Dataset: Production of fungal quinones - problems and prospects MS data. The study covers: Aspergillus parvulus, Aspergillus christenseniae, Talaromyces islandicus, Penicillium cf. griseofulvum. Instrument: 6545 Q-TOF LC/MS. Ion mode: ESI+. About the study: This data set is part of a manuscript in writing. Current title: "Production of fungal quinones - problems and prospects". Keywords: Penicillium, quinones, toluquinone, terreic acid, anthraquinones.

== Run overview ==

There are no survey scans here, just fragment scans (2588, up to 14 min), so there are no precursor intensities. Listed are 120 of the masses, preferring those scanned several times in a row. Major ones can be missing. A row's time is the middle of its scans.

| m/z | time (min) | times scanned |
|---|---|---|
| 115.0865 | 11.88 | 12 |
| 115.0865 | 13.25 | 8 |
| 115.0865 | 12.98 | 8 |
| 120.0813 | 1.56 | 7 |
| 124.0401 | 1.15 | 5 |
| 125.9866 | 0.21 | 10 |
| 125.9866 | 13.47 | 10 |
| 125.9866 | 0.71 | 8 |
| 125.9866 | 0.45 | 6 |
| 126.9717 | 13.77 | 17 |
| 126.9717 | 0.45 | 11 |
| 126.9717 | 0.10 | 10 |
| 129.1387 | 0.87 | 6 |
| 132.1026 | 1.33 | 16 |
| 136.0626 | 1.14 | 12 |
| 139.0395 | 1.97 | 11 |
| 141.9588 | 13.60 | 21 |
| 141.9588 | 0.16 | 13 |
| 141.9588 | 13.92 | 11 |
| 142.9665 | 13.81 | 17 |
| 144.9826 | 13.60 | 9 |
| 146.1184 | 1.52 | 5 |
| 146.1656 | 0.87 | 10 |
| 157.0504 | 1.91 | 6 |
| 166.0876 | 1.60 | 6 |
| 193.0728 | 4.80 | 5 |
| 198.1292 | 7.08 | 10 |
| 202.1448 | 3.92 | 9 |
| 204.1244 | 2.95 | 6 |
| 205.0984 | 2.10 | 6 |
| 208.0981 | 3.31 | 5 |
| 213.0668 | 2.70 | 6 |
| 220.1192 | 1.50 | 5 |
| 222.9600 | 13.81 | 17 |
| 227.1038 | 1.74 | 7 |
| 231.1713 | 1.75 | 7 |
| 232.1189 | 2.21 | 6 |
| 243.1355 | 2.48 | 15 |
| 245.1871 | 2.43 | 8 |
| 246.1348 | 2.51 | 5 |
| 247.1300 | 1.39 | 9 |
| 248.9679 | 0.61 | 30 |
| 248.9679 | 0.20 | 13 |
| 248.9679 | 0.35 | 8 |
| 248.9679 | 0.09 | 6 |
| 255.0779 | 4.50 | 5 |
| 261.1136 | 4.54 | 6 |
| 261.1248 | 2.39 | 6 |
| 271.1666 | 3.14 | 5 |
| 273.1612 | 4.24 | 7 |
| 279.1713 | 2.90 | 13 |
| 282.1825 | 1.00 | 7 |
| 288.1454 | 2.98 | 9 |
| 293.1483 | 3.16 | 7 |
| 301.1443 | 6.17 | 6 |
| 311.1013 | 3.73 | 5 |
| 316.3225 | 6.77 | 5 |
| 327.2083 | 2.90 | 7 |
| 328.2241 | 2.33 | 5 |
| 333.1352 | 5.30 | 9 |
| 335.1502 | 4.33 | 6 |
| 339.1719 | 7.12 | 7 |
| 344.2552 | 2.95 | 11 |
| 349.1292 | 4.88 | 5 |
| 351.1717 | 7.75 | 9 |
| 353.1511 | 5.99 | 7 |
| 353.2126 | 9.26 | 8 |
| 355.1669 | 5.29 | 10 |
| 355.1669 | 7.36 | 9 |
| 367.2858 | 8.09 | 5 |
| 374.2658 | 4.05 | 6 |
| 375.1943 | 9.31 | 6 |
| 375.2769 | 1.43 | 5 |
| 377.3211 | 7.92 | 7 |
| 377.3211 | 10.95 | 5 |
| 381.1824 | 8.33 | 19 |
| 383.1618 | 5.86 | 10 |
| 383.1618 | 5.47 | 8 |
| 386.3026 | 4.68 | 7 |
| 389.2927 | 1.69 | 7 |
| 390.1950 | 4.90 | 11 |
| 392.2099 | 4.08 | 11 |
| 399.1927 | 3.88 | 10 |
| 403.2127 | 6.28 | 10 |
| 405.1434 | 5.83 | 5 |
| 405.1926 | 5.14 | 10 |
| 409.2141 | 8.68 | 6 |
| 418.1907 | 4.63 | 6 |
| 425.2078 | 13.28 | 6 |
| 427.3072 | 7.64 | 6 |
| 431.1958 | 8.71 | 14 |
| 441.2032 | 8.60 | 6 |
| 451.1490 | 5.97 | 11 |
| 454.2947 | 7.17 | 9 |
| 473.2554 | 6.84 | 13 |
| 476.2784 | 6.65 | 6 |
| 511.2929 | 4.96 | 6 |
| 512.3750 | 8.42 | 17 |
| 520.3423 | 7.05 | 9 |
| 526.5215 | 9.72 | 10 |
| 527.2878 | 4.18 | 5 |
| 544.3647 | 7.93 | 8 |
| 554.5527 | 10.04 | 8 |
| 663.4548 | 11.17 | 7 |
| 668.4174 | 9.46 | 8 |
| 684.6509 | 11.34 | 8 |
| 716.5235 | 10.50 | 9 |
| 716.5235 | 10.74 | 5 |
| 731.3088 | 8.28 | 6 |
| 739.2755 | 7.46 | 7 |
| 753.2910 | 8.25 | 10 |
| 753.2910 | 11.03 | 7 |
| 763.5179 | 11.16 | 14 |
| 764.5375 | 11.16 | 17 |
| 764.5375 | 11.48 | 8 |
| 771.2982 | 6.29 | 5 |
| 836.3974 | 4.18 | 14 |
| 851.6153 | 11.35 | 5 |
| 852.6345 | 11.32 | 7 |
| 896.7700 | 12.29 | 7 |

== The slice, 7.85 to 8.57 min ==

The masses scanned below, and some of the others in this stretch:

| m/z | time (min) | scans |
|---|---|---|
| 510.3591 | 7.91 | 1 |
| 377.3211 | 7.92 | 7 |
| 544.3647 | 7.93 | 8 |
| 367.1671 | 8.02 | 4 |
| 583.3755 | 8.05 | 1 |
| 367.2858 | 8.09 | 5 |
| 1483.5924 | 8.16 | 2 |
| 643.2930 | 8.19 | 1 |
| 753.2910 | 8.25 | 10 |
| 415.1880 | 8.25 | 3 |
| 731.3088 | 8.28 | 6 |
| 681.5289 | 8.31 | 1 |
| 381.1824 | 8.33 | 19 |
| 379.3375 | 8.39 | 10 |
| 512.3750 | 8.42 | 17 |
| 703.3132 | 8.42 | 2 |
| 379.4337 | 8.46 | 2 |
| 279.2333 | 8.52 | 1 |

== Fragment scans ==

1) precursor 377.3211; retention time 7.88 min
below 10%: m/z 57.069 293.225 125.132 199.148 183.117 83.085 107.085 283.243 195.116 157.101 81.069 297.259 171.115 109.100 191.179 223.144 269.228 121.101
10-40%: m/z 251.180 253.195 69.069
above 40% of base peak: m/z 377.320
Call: Composition C28H41+; not identified further. Estimated probability 0.95. Class: Steroids and steroid derivatives.
Assigned peaks:
  377.320 precursor
  293.225 C22H29+
  253.195 C19H25+
  251.180 C19H23+
  199.148 C15H19+
  195.116 C15H15+
  191.179 C14H23+
  183.117 C14H15+
  157.101 C12H13+
  125.132 C9H17+
  121.101 C9H13+
  107.085 C8H11+
  83.085 C6H11+
  81.069 C6H9+
  69.069 C5H9+
  57.069 C4H9+

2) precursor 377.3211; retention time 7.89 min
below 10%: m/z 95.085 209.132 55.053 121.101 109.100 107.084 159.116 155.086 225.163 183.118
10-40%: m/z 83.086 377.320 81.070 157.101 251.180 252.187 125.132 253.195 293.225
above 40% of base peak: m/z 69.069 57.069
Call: Composition C28H41+; not identified further. Estimated probability 1.00. Class: Steroids and steroid derivatives.
Assigned peaks:
  377.320 precursor
  293.225 C22H29+
  253.195 C19H25+
  252.187 C19H24+•
  251.180 C19H23+
  225.163 C17H21+
  209.132 C16H17+
  159.116 C12H15+
  157.101 C12H13+
  155.086 C12H11+
  125.132 C9H17+
  121.101 C9H13+
  109.100 C8H13+
  95.085 C7H11+
  83.086 C6H11+
  81.070 C6H9+
  69.069 C5H9+
  57.069 C4H9+
  55.053 C4H7+

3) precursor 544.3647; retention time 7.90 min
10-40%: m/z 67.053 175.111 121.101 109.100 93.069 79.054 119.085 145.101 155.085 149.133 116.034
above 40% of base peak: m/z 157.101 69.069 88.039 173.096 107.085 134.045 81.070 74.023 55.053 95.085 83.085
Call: Composition C32H50NO6+; not identified further. Estimated probability 0.91.
Assigned peaks:
  175.111 C12H15O+
  173.096 C12H13O+
  157.101 C12H13+
  155.085 C12H11+
  149.133 C11H17+
  145.101 C11H13+
  134.045 C4H8NO4+
  121.101 C9H13+
  119.085 C9H11+
  116.034 C4H6NO3+
  109.100 C8H13+
  107.085 C8H11+
  95.085 C7H11+
  93.069 C7H9+
  88.039 C3H6NO2+
  83.085 C6H11+
  81.070 C6H9+
  79.054 C6H7+
  74.023 C2H4NO2+
  69.069 C5H9+
  67.053 C5H7+
  55.053 C4H7+

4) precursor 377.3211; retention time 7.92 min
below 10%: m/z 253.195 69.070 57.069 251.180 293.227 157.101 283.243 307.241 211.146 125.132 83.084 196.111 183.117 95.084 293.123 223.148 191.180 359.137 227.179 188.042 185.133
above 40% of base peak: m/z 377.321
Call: Composition C28H41+; not identified further. Estimated probability 0.95. Class: Steroids and steroid derivatives.
Assigned peaks:
  377.321 precursor
  307.241 C23H31+
  293.227 C22H29+
  253.195 C19H25+
  227.179 C17H23+
  223.148 C17H19+
  191.180 C14H23+
  185.133 C14H17+
  183.117 C14H15+
  157.101 C12H13+
  125.132 C9H17+
  83.084 C6H11+
  69.070 C5H9+
  57.069 C4H9+
Structure candidates for C28H44O2 [M+H-2H2O]+, most likely first:
  CC(C)C(C)C=CC(C)C1CC=C2C3=C(CCC21C)C1(C)CCC(O)CC1(O)CC3 (in silico): 0.06
  5,6-Epoxyergosterol, CC(C)C(C)C=CC(C)C1CCC2C3=CC4OC45CC(O)CCC5(C)C3CCC21C: 0.05
  CC1=C(C=CC2=CCCC3(C)C2CCC3C(C)C=CC(C)C(C)C)CC(O)CC1O: 0.05
  none of these: 0.84

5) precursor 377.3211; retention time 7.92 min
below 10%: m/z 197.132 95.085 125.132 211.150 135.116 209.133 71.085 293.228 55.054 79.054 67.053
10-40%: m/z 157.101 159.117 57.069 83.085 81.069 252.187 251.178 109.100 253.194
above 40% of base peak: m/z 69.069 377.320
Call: Composition C28H41+; not identified further. Estimated probability 1.00. Class: Steroids and steroid derivatives.
Assigned peaks:
  377.320 precursor
  253.194 C19H25+
  252.187 C19H24+•
  251.178 C19H23+
  209.133 C16H17+
  197.132 C15H17+
  159.117 C12H15+
  157.101 C12H13+
  135.116 C10H15+
  125.132 C9H17+
  109.100 C8H13+
  95.085 C7H11+
  83.085 C6H11+
  81.069 C6H9+
  79.054 C6H7+
  71.085 C5H11+
  69.069 C5H9+
  67.053 C5H7+
  57.069 C4H9+
  55.054 C4H7+

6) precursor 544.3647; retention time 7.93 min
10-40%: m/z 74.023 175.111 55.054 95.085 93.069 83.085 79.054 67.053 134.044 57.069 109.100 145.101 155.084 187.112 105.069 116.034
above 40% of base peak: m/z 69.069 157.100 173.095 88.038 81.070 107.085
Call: Composition C32H50NO6+; not identified further. Estimated probability 0.95. Class: Steroids and steroid derivatives.
Assigned peaks:
  187.112 C13H15O+
  175.111 C12H15O+
  173.095 C12H13O+
  157.100 C12H13+
  155.084 C12H11+
  145.101 C11H13+
  134.044 C4H8NO4+
  116.034 C4H6NO3+
  109.100 C8H13+
  107.085 C8H11+
  105.069 C8H9+
  95.085 C7H11+
  93.069 C7H9+
  88.038 C3H6NO2+
  83.085 C6H11+
  81.070 C6H9+
  79.054 C6H7+
  74.023 C2H4NO2+
  69.069 C5H9+
  67.053 C5H7+
  57.069 C4H9+
  55.054 C4H7+

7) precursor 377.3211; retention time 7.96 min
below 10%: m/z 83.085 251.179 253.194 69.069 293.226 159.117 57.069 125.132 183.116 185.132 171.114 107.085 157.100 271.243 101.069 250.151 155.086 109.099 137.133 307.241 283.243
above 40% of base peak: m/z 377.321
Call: Composition C28H41+; not identified further. Estimated probability 1.00.
Assigned peaks:
  377.321 precursor
  307.241 C23H31+
  293.226 C22H29+
  283.243 C21H31+
  253.194 C19H25+
  251.179 C19H23+
  185.132 C14H17+
  183.116 C14H15+
  159.117 C12H15+
  157.100 C12H13+
  137.133 C10H17+
  125.132 C9H17+
  107.085 C8H11+
  83.085 C6H11+
  69.069 C5H9+
  57.069 C4H9+
Structure candidates for C28H44O2 [M+H-2H2O]+, most likely first:
  1alpha-hydroxyvitamin D2, C=C1C(=CC=C2CCCC3(C)C2CCC3C(C)C=CC(C)C(C)C)CC(O)CC1O: 0.37
  5,6-Epoxyergosterol, CC(C)C(C)C=CC(C)C1CCC2C3=CC4OC45CC(O)CCC5(C)C3CCC21C: 0.09
  CC(C)C(C)C=CC(C)C1CCC2C3=CC=C4CC(O)CC(O)C4(C)C3CCC21C: 0.04
  none of these: 0.50

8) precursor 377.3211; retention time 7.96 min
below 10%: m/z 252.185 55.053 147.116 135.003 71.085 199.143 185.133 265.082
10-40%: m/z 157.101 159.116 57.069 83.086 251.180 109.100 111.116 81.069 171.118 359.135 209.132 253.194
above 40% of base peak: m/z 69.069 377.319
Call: Composition C28H41+; not identified further. Estimated probability 0.99.
Assigned peaks:
  377.319 precursor
  253.194 C19H25+
  251.180 C19H23+
  209.132 C16H17+
  185.133 C14H17+
  159.116 C12H15+
  157.101 C12H13+
  147.116 C11H15+
  111.116 C8H15+
  109.100 C8H13+
  83.086 C6H11+
  81.069 C6H9+
  71.085 C5H11+
  69.069 C5H9+
  57.069 C4H9+
  55.053 C4H7+
Structure candidates for C28H44O2 [M+H-2H2O]+, most likely first:
  CC1=C(C=CC2=CCCC3(C)C2CCC3C(C)C=CC(C)C(C)C)CC(O)CC1O: 0.06
  CC(C)C(C)C=CC(C)C1CCC2C3=C(CCC21C)C1(C)CCC(O)CC1(O)C=C3 (in silico): 0.05
  none of these: 0.89

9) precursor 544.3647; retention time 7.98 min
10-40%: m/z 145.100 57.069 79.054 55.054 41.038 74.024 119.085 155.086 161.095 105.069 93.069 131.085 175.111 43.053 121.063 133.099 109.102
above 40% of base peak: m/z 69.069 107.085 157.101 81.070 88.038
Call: Composition C32H50NO6+; not identified further. Estimated probability 0.91.
Assigned peaks:
  175.111 C12H15O+
  161.095 C11H13O+
  157.101 C12H13+
  145.100 C11H13+
  131.085 C10H11+
  119.085 C9H11+
  107.085 C8H11+
  105.069 C8H9+
  93.069 C7H9+
  88.038 C3H6NO2+
  81.070 C6H9+
  79.054 C6H7+
  74.024 C2H4NO2+
  69.069 C5H9+
  57.069 C4H9+
  55.054 C4H7+
  41.038 C3H5+

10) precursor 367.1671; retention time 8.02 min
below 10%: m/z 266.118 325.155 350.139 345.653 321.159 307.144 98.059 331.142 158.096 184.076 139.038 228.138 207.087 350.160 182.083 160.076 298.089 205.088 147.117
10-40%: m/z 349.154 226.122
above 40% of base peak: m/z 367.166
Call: Likely formula C21H22N2O4 ([M+H]+, ion C21H23N2O4+). Estimated probability 0.93. Class: Isoindoles and derivatives.
Assigned peaks:
  367.166 precursor
  350.160 C21H22N2O3+•
  350.139 C21H20NO4+
  349.154 C21H21N2O3+
  331.142 C21H19N2O2+
  325.155 C19H21N2O3+
  321.159 C20H21N2O2+
  307.144 C19H19N2O2+
  266.118 C17H16NO2+
  228.138 C15H18NO+
  226.122 C15H16NO+
  184.076 C12H10NO+
  182.083 C12H10N2+•
  160.076 C10H10NO+
  158.096 C11H12N+
  147.117 C11H15+
  139.038 C7H7O3+
  98.059 C5H8NO+
Structure candidates for C21H22N2O4 [M+H]+, most likely first:
  Speradine a, CC(=O)C1=C(O)C2C3C4C(=O)N(C)c5cccc(c54)CC3C(C)(C)N2C1=O: 0.39
  none of these: 0.61

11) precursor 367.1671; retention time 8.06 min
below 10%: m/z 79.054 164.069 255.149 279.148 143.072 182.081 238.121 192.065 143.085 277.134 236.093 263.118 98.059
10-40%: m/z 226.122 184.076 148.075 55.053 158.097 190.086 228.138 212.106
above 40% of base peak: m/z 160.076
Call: Likely formula C21H22N2O4 ([M+H]+, ion C21H23N2O4+). Estimated probability 0.91.
Assigned peaks:
  279.148 C18H19N2O+
  277.134 C18H17N2O+
  263.118 C17H15N2O+
  255.149 C16H19N2O+
  238.121 C16H16NO+
  228.138 C15H18NO+
  226.122 C15H16NO+
  212.106 C14H14NO+
  192.065 C10H10NO3+
  190.086 C11H12NO2+
  184.076 C12H10NO+
  182.081 C9H12NO3+
  160.076 C10H10NO+
  148.075 C9H10NO+
  143.085 C11H11+
  79.054 C6H7+
  55.053 C4H7+
Structure candidates for C21H22N2O4 [M+H]+, most likely first:
  Speradine a, CC(=O)C1=C(O)C2C3C4C(=O)N(C)c5cccc(c54)CC3C(C)(C)N2C1=O: 0.42
  none of these: 0.58

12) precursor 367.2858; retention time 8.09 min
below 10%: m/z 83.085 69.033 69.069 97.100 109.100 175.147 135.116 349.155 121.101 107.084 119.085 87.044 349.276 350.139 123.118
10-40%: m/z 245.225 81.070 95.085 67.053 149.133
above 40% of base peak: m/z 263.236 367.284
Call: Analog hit: MG 18:2 | [M+H]+ | delta +12.0000 | +C. Likely C22H38O4, observed as [M+H]+. The link is tentative.
Assigned peaks:
  367.284 precursor
  263.236 C18H31O+
  245.225 C18H29+
  175.147 C13H19+
  149.133 C11H17+
  135.116 C10H15+
  121.101 C9H13+
  119.085 C9H11+
  109.100 C8H13+
  97.100 C7H13+
  95.085 C7H11+
  83.085 C6H11+
  81.070 C6H9+

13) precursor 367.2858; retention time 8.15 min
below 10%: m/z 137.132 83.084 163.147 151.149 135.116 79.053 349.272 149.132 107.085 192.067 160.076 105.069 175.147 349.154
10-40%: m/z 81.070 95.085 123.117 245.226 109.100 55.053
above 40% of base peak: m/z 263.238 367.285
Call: Composition C22H39O4+; not identified further. Estimated probability 0.97. Class: Fatty Acyls.
Assigned peaks:
  367.285 precursor
  349.272 C22H37O3+
  263.238 C18H31O+
  245.226 C18H29+
  175.147 C13H19+
  163.147 C12H19+
  151.149 C11H19+
  149.132 C11H17+
  137.132 C10H17+
  135.116 C10H15+
  123.117 C9H15+
  107.085 C8H11+
  105.069 C8H9+
  95.085 C7H11+
  81.070 C6H9+
  79.053 C6H7+
  55.053 C4H7+

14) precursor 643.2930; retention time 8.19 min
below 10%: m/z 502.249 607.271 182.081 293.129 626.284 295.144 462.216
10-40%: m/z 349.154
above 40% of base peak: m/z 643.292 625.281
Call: Best formula C35H42F3N2O4P as [M+H]+; not identified further.
Assigned peaks:
  643.292 precursor
  625.281 C35H41F3N2O3P+

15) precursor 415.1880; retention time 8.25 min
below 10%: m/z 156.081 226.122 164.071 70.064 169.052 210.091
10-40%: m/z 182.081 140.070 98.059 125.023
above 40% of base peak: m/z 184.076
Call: Ranked ion formulas (unconfirmed): C22H27N2O6+, score 0.70. Top candidate: [M+H]+ of C22H26N2O6. If C22H27N2O6+: peaks explained: 226.122 C15H16NO+, 210.091 C14H12NO+, 184.076 C12H10NO+, 182.081 C9H12NO3+, 164.071 C9H10NO2+, 156.081 C11H10N+, 140.070 C7H10NO2+, 125.023 C6H5O3+, 98.059 C5H8NO+, 70.064 C4H8N+.

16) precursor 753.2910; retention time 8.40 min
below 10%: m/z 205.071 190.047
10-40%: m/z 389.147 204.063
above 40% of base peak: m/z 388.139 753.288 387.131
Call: Ranked ion formulas (unconfirmed): C38H45N2O14+, score 0.08.

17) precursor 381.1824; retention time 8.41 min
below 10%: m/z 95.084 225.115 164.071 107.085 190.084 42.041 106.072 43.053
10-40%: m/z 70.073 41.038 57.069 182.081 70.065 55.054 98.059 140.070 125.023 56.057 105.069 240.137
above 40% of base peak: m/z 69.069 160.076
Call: Likely formula C22H24N2O4 ([M+H]+, ion C22H25N2O4+). Estimated probability 0.80.
Assigned peaks:
  240.137 C16H18NO+
  182.081 C9H12NO3+
  164.071 C9H10NO2+
  160.076 C10H10NO+
  140.070 C7H10NO2+
  125.023 C6H5O3+
  107.085 C8H11+
  105.069 C8H9+
  98.059 C5H8NO+
  95.084 C7H11+
  70.065 C4H8N+
  69.069 C5H9+
  57.069 C4H9+
  55.054 C4H7+
  43.053 C3H7+
  41.038 C3H5+

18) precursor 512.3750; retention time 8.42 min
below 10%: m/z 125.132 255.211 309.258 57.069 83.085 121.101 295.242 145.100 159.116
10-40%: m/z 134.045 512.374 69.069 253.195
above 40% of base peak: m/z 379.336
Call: [M+H]+ of C32H49NO4, probably 1-(ergostan-3beta-yl)-aspartate, CC(C)C(C)C=CC(C)C1CCC2C3=CC=C4CC(OC(=O)C(N)CC(=O)O)CCC4(C)C3CCC21C. Estimated probability 0.73. Class: Steroids and steroid derivatives.
Assigned peaks:
  512.374 precursor
  379.336 C28H43+
  309.258 C23H33+
  295.242 C22H31+
  255.211 C19H27+
  253.195 C19H25+
  159.116 C12H15+
  145.100 C11H13+
  134.045 C4H8NO4+ from *OC(=O)C(N)CC(=O)O
  125.132 C9H17+ from *C(C)C=CC(C)C(C)C
  121.101 C9H13+
  83.085 C6H11+
  69.069 C5H9+
  57.069 C4H9+
Structure candidates for C32H49NO4 [M+H]+, most likely first:
  1-(ergostan-3beta-yl)-aspartate, CC(C)C(C)C=CC(C)C1CCC2C3=CC=C4CC(OC(=O)C(N)CC(=O)O)CCC4(C)C3CCC21C: 0.73
  none of these: 0.27

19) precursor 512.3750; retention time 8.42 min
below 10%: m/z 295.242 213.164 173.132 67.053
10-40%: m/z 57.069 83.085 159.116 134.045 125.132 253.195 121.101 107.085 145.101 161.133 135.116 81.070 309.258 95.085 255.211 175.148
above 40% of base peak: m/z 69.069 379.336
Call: Tentative composition C32H50NO4+. Estimated probability 0.76.
Assigned peaks:
  379.336 C28H43+
  309.258 C23H33+
  295.242 C22H31+
  255.211 C19H27+
  253.195 C19H25+
  213.164 C16H21+
  175.148 C13H19+
  173.132 C13H17+
  161.133 C12H17+
  159.116 C12H15+
  145.101 C11H13+
  135.116 C10H15+
  134.045 C4H8NO4+
  125.132 C9H17+
  121.101 C9H13+
  107.085 C8H11+
  95.085 C7H11+
  83.085 C6H11+
  81.070 C6H9+
  69.069 C5H9+
  67.053 C5H7+
  57.069 C4H9+
Structure candidates for C32H49NO4 [M+H]+, most likely first:
  1-(ergostan-3beta-yl)-aspartate, CC(C)C(C)C=CC(C)C1CCC2C3=CC=C4CC(OC(=O)C(N)CC(=O)O)CCC4(C)C3CCC21C: 0.29
  none of these: 0.71

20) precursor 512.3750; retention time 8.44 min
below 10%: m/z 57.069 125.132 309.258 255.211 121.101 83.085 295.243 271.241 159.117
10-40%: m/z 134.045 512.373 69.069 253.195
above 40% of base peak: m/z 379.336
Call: [M+H]+ of C32H49NO4, probably 1-(ergostan-3beta-yl)-aspartate, CC(C)C(C)C=CC(C)C1CCC2C3=CC=C4CC(OC(=O)C(N)CC(=O)O)CCC4(C)C3CCC21C. Estimated probability 0.73. Class: Steroids and steroid derivatives.
Assigned peaks:
  512.373 precursor
  379.336 C28H43+
  309.258 C23H33+
  295.243 C22H31+
  271.241 C20H31+
  255.211 C19H27+
  253.195 C19H25+
  159.117 C12H15+
  134.045 C4H8NO4+ from *OC(=O)C(N)CC(=O)O
  125.132 C9H17+ from *C(C)C=CC(C)C(C)C
  121.101 C9H13+
  83.085 C6H11+
  69.069 C5H9+
  57.069 C4H9+
Structure candidates for C32H49NO4 [M+H]+, most likely first:
  1-(ergostan-3beta-yl)-aspartate, CC(C)C(C)C=CC(C)C1CCC2C3=CC=C4CC(OC(=O)C(N)CC(=O)O)CCC4(C)C3CCC21C: 0.73
  none of these: 0.27

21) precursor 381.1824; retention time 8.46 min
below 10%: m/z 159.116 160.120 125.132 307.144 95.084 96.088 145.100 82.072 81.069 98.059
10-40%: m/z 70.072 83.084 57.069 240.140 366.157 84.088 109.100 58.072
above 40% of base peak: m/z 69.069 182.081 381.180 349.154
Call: Composition C22H25N2O4+; not identified further. Estimated probability 0.96.
Assigned peaks:
  381.180 precursor
  366.157 C21H22N2O4+•
  349.154 C21H21N2O3+
  307.144 C19H19N2O2+
  182.081 C9H12NO3+
  159.116 C12H15+
  145.100 C11H13+
  125.132 C9H17+
  109.100 C8H13+
  83.084 C6H11+
  81.069 C6H9+
  69.069 C5H9+
  57.069 C4H9+
Structure candidates for C22H24N2O4 [M+H]+, most likely first:
  CC=C1CN2CCC34C(=Nc5c(OC)cccc53)OC=C(C(=O)OC)C1CC24: 0.12
  COC(=O)C1=COC(C)C2CN3CC=c4c([nH]c5cc(OC)ccc45)=C3CC12: 0.03
  none of these: 0.85

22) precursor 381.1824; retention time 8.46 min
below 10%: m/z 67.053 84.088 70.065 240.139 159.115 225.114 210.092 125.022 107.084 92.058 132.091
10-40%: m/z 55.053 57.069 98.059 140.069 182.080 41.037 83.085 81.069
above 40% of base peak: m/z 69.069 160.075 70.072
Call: Likely formula C22H24N2O4 ([M+H]+, ion C22H25N2O4+). Estimated probability 0.81.
Assigned peaks:
  240.139 C16H18NO+
  210.092 C14H12NO+
  182.080 C9H12NO3+
  160.075 C10H10NO+
  140.069 C7H10NO2+
  107.084 C8H11+
  98.059 C5H8NO+
  83.085 C6H11+
  81.069 C6H9+
  70.065 C4H8N+
  69.069 C5H9+
  67.053 C5H7+
  57.069 C4H9+
  55.053 C4H7+

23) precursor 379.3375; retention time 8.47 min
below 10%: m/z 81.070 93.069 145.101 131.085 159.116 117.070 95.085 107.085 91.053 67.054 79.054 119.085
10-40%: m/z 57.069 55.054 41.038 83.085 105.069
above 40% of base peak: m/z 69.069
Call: Composition C28H43+; not identified further. Estimated probability 0.98. Class: Steroids and steroid derivatives. This scan alone may not settle the call.
Assigned peaks:
  159.116 C12H15+
  145.101 C11H13+
  131.085 C10H11+
  119.085 C9H11+
  117.070 C9H9+
  107.085 C8H11+
  105.069 C8H9+
  95.085 C7H11+
  93.069 C7H9+
  91.053 C7H7+
  83.085 C6H11+
  81.070 C6H9+
  79.054 C6H7+
  69.069 C5H9+
  67.054 C5H7+
  57.069 C4H9+
  55.054 C4H7+
  41.038 C3H5+
Structure candidates, most likely first:
  Ergosterol, CC(C)C(C)C=CC(C)C1CCC2C3=CC=C4CC(O)CCC4(C)C3CCC21C as [M+H-H2O]+: 0.23
  CC(C)C(C)C=CC(C)C1CCC2C3C(O)C=C4CC(O)CCC4(C)C3CCC12C as [M+H-2H2O]+: 0.07
  CC1=C(C=CC2=CCCC3(C)C2CCC3C(C)C=CC(C)C(C)C)CC(O)CC1 as [M+H-H2O]+: 0.04
  ergosta-7,22-diene-3beta,6beta-diol, CC(C)C(C)C=CC(C)C1CCC2C3=CC(O)C4CC(O)CCC4(C)C3CCC21C as [M+H-2H2O]+: 0.03
  none of these: 0.63

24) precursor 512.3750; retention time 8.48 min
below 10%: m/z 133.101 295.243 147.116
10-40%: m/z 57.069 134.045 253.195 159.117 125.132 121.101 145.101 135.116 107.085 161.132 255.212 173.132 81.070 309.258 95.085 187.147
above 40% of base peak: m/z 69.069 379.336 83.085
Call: Tentative composition C32H50NO4+. Estimated probability 0.76.
Assigned peaks:
  379.336 C28H43+
  309.258 C23H33+
  253.195 C19H25+
  187.147 C14H19+
  173.132 C13H17+
  161.132 C12H17+
  159.117 C12H15+
  147.116 C11H15+
  145.101 C11H13+
  135.116 C10H15+
  134.045 C4H8NO4+
  133.101 C10H13+
  125.132 C9H17+
  121.101 C9H13+
  107.085 C8H11+
  95.085 C7H11+
  83.085 C6H11+
  81.070 C6H9+
  69.069 C5H9+
  57.069 C4H9+
Structure candidates for C32H49NO4 [M+H]+, most likely first:
  1-(ergostan-3beta-yl)-aspartate, CC(C)C(C)C=CC(C)C1CCC2C3=CC=C4CC(OC(=O)C(N)CC(=O)O)CCC4(C)C3CCC21C: 0.29
  none of these: 0.71

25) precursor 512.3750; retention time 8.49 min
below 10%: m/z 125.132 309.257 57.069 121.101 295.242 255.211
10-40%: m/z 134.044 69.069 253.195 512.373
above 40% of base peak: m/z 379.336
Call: [M+H]+ of C32H49NO4, probably 1-(ergostan-3beta-yl)-aspartate, CC(C)C(C)C=CC(C)C1CCC2C3=CC=C4CC(OC(=O)C(N)CC(=O)O)CCC4(C)C3CCC21C. Estimated probability 0.73. Class: Steroids and steroid derivatives.
Assigned peaks:
  512.373 precursor
  379.336 C28H43+
  309.257 C23H33+
  295.242 C22H31+
  255.211 C19H27+
  253.195 C19H25+
  134.044 C4H8NO4+ from *OC(=O)C(N)CC(=O)O
  125.132 C9H17+ from *C(C)C=CC(C)C(C)C
  121.101 C9H13+
  69.069 C5H9+
  57.069 C4H9+
Structure candidates for C32H49NO4 [M+H]+, most likely first:
  1-(ergostan-3beta-yl)-aspartate, CC(C)C(C)C=CC(C)C1CCC2C3=CC=C4CC(OC(=O)C(N)CC(=O)O)CCC4(C)C3CCC21C: 0.73
  none of these: 0.27

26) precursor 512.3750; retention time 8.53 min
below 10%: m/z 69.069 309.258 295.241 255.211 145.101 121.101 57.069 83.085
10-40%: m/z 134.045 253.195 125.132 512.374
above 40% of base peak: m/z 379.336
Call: [M+H]+ of C32H49NO4, probably 1-(ergostan-3beta-yl)-aspartate, CC(C)C(C)C=CC(C)C1CCC2C3=CC=C4CC(OC(=O)C(N)CC(=O)O)CCC4(C)C3CCC21C. Estimated probability 0.73. Class: Steroids and steroid derivatives.
Assigned peaks:
  512.374 precursor
  379.336 C28H43+
  309.258 C23H33+
  295.241 C22H31+
  255.211 C19H27+
  253.195 C19H25+
  145.101 C11H13+
  134.045 C4H8NO4+ from *OC(=O)C(N)CC(=O)O
  125.132 C9H17+ from *C(C)C=CC(C)C(C)C
  121.101 C9H13+
  83.085 C6H11+
  69.069 C5H9+
  57.069 C4H9+
Structure candidates for C32H49NO4 [M+H]+, most likely first:
  1-(ergostan-3beta-yl)-aspartate, CC(C)C(C)C=CC(C)C1CCC2C3=CC=C4CC(OC(=O)C(N)CC(=O)O)CCC4(C)C3CCC21C: 0.73
  none of these: 0.27

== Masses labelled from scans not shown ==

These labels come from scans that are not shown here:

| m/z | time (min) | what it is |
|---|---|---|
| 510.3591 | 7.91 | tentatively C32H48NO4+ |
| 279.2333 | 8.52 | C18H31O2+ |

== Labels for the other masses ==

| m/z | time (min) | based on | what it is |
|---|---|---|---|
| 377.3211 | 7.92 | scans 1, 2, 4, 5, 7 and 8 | C28H41+ |
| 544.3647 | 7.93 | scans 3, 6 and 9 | C32H50NO6+ |
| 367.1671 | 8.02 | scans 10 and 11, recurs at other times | probably C21H22N2O4 [M+H]+ (perhaps background, or a peak's tail) |
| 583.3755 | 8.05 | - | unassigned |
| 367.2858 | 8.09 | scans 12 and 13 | probably C22H38O4 [M+H]+ |
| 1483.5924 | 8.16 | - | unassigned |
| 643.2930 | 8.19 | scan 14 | probably C35H42F3N2O4P [M+H]+ |
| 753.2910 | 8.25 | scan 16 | unassigned |
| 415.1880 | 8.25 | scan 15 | unassigned |
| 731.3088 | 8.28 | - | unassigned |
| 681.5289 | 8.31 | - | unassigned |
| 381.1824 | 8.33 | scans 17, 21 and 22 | probably C22H24N2O4 [M+H]+ |
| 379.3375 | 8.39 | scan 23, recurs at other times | probably C28H43+ (perhaps background, or a peak's tail) |
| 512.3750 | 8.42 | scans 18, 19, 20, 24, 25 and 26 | likely 1-(ergostan-3beta-yl)-aspartate, C32H49NO4 [M+H]+ |
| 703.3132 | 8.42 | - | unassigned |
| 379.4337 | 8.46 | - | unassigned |